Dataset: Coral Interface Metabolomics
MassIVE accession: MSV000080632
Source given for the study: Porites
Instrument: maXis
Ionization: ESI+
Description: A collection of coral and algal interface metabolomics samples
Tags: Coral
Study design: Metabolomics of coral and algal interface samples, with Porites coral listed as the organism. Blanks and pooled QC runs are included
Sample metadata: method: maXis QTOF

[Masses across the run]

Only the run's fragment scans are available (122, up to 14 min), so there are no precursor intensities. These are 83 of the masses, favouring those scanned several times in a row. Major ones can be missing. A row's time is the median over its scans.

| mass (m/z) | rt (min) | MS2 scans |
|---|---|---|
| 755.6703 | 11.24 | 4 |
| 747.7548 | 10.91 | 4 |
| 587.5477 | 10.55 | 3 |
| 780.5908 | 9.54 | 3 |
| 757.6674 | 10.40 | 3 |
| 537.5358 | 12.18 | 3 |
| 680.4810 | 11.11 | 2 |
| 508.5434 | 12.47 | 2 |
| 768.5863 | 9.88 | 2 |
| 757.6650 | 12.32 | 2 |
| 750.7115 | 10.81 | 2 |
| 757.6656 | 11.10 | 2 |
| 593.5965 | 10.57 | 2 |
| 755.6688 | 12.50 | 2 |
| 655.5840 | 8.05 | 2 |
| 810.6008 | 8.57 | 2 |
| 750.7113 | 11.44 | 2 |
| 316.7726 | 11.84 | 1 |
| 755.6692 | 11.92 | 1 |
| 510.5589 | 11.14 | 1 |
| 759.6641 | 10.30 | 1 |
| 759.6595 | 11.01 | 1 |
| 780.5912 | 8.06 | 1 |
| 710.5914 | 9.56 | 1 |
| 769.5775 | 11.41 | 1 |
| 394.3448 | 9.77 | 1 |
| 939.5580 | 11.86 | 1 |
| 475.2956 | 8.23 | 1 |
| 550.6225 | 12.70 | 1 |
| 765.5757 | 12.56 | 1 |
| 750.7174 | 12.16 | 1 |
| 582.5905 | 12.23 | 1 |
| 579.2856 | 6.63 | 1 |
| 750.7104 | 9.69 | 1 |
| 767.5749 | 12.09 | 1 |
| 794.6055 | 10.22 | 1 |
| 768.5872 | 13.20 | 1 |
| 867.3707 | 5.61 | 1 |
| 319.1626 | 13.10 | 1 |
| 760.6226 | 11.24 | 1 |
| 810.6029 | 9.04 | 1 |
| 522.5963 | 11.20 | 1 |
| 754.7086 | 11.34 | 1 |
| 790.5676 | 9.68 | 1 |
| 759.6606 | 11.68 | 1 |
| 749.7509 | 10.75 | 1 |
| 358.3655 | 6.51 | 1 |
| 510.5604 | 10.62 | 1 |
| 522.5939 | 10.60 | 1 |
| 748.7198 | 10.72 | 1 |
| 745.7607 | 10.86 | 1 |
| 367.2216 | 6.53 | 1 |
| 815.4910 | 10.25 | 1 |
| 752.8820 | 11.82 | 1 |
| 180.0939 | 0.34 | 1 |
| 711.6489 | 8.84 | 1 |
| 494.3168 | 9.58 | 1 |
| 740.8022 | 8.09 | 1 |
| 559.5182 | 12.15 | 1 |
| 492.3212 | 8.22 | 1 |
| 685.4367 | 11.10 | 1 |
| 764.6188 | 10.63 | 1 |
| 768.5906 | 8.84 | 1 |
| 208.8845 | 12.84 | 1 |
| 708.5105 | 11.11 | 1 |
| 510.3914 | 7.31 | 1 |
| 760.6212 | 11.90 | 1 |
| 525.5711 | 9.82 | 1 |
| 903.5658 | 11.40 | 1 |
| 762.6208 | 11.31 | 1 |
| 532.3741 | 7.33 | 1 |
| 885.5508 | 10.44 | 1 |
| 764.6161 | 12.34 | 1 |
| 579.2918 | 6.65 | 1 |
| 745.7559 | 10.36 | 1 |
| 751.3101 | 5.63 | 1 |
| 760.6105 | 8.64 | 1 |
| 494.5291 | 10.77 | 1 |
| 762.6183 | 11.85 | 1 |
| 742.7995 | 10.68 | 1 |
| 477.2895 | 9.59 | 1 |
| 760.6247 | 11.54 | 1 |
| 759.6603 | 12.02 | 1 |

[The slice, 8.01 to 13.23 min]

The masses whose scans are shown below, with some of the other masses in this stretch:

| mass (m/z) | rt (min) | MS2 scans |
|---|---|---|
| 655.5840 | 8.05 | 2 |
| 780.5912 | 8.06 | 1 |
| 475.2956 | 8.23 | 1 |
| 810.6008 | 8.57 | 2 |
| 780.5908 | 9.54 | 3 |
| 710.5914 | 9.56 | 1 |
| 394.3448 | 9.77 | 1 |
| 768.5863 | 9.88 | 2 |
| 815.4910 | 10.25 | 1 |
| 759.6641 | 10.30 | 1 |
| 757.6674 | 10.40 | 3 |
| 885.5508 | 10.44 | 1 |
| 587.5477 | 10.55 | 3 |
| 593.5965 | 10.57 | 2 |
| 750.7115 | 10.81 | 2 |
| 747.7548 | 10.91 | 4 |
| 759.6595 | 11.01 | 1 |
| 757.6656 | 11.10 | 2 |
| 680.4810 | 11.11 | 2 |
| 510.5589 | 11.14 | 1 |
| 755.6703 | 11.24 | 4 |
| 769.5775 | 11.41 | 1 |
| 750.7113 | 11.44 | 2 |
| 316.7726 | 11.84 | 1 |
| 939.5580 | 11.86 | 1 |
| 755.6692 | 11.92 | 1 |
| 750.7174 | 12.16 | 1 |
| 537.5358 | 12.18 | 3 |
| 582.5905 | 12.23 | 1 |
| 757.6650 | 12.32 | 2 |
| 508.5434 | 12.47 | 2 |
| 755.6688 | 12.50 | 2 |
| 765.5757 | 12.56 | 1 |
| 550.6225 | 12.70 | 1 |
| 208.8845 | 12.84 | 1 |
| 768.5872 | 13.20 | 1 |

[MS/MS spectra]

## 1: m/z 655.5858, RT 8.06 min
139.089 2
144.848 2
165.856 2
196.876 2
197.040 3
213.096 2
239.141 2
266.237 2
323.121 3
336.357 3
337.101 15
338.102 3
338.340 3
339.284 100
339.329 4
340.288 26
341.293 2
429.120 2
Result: Ion formula probably C38H80NaO6+. A better scan would help confirm this.

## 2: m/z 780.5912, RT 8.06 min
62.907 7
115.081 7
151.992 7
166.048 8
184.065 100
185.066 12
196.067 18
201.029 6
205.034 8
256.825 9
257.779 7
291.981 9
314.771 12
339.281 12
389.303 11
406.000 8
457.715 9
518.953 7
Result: Tentatively the lipid PE 40:3 (C45H84NO8P, [M+H-H2O]+).
Peaks:
m/z 389.303 C25H41O3+

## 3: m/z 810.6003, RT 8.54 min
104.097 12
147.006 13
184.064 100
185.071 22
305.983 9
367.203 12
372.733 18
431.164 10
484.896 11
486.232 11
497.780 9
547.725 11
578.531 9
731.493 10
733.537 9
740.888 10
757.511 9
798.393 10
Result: Ion formula probably C46H85NO8P+. Class: Glycerophospholipids.
Peaks:
m/z 147.006 CH8O6P+
m/z 367.203 C20H32O4P+
m/z 578.531 C40H68NO+

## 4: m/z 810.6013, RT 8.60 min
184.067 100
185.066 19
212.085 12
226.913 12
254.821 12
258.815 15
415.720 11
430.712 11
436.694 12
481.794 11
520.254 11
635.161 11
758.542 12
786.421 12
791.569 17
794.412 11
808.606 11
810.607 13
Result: Ion formula probably C46H85NO8P+.

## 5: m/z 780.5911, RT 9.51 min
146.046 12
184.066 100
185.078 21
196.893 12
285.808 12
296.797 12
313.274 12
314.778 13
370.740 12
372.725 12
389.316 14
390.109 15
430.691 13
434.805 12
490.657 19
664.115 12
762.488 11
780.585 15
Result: Tentatively the lipid PE 40:3 (C45H84NO8P, [M+H-H2O]+).

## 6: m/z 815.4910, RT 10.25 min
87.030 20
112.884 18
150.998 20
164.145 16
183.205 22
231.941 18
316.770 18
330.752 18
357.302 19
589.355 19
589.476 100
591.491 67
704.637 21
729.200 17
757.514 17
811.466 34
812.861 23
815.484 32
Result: Ion formula probably C44H72NaO12+. Some main peaks are unassigned, so the spectrum may be mixed.

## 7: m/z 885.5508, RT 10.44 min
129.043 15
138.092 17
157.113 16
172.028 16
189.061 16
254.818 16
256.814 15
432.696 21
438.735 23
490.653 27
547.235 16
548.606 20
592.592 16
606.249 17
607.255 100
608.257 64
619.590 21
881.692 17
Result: Ion C55H73N4O6+, likely [M+H]+ of C55H72N4O6; structure open. Some main peaks are unassigned, so the spectrum may be mixed.

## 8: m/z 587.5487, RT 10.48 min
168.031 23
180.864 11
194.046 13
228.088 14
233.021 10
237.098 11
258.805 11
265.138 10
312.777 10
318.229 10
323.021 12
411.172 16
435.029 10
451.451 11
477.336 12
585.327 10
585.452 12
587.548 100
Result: Ion formula probably C36H72N2NaO2+. This ion alone may not settle the call.

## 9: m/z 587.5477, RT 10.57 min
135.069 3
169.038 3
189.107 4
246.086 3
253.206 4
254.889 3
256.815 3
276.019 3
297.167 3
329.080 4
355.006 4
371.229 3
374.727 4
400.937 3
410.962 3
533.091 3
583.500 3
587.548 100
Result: Ion formula probably C36H72N2NaO2+. This ion alone may not settle the call.

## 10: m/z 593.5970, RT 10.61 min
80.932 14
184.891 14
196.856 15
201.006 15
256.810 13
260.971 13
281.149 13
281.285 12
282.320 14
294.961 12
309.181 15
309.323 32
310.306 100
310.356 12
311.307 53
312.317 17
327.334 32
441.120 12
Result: Ion C38H77N2O2+, likely [M+H]+ of C38H76N2O2; structure open. Some main peaks are unassigned, so the spectrum may be mixed.

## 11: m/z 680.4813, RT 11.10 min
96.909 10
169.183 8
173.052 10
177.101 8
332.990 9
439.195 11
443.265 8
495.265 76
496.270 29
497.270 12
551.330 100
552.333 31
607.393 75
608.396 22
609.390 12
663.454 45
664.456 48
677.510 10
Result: [M+NH4]+ of C42H63O4P, probably Tris(2,4-di-tert-butylphenyl)phosphate, CC(C)(C)c1ccc(OP(=O)(Oc2ccc(C(C)(C)C)cc2C(C)(C)C)Oc2ccc(C(C)(C)C)cc2C(C)(C)C)c(C(C)(C)C)c1. Class: Organic phosphoric acids and derivatives.
Peaks:
m/z 495.265 C30H40O4P+
m/z 551.330 C34H48O4P+
m/z 607.393 C38H56O4P+ loss of C4H11N
m/z 663.454 C42H64O4P+ loss of NH3
Candidates for C42H63O4P [M+NH4]+, with the chance of each:
Tris(2,4-di-tert-butylphenyl)phosphate, CC(C)(C)c1ccc(OP(=O)(Oc2ccc(C(C)(C)C)cc2C(C)(C)C)Oc2ccc(C(C)(C)C)cc2C(C)(C)C)c(C(C)(C)C)c1: 78%
other: 22%

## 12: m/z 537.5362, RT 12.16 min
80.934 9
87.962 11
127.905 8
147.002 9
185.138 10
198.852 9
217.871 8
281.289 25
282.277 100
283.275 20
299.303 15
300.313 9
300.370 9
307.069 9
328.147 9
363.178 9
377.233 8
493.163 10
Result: Ion formula probably C34H69N2O2+.

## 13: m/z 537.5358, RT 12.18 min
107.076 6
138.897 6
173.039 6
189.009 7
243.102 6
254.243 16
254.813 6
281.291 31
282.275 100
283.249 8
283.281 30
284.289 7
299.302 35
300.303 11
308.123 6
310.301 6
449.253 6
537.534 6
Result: Ion formula probably C34H69N2O2+. A better scan would help confirm this. Some main peaks are unassigned, so the spectrum may be mixed.

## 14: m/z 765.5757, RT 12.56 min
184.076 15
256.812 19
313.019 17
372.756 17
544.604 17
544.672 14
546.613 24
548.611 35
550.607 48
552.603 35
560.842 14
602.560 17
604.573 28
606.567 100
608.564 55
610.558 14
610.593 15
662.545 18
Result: Tentatively the lipid PS O-34:1 (C40H78NO9P, [M+NH4]+).

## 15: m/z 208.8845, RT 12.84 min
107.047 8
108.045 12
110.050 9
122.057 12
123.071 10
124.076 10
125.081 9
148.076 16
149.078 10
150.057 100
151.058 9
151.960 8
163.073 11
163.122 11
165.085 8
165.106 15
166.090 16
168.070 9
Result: No formula scored well. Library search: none.

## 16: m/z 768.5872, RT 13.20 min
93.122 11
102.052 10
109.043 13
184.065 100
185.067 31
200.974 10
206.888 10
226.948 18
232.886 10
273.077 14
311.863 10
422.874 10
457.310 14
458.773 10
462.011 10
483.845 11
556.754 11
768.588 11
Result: Ion formula probably C44H83NO7P+. A better scan would help confirm this.

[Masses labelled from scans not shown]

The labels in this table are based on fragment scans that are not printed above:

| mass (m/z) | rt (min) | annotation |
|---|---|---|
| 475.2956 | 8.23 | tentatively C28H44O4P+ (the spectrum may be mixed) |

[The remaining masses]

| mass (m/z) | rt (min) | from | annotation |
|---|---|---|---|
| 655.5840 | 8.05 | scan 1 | tentatively C38H80NaO6+ |
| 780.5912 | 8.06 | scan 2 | tentatively PE 40:3, C45H84NO8P [M+H-H2O]+ |
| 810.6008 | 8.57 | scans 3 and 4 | tentatively C46H85NO8P+ |
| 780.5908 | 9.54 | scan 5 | tentatively PE 40:3, C45H84NO8P [M+H-H2O]+ |
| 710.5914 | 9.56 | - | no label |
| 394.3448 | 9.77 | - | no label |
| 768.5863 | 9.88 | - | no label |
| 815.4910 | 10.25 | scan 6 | tentatively C44H72NaO12+ (the spectrum may be mixed) |
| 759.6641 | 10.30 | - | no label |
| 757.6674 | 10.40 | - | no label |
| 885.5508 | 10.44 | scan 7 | probably C55H72N4O6 [M+H]+ (the spectrum may be mixed) |
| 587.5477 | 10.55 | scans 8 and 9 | tentatively C36H72N2NaO2+ |
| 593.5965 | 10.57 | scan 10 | probably C38H76N2O2 [M+H]+ (the spectrum may be mixed) |
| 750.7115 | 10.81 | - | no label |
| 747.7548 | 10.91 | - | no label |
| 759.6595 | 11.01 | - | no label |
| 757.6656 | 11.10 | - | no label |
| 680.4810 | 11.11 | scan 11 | likely Tris(2,4-di-tert-butylphenyl)phosphate, C42H63O4P [M+NH4]+, usually a lab contaminant |
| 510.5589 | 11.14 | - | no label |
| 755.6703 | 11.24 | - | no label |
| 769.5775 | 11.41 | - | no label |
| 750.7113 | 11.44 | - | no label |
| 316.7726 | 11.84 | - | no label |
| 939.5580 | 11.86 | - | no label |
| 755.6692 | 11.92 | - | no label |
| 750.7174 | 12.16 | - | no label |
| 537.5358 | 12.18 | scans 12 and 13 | tentatively C34H69N2O2+ |
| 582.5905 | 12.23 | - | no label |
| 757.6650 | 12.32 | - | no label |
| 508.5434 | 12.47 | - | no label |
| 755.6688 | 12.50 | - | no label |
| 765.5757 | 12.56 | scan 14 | tentatively PS O-34:1, C40H78NO9P [M+NH4]+ |
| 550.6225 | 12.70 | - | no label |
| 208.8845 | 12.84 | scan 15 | no label |
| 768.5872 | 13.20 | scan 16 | tentatively C44H83NO7P+ |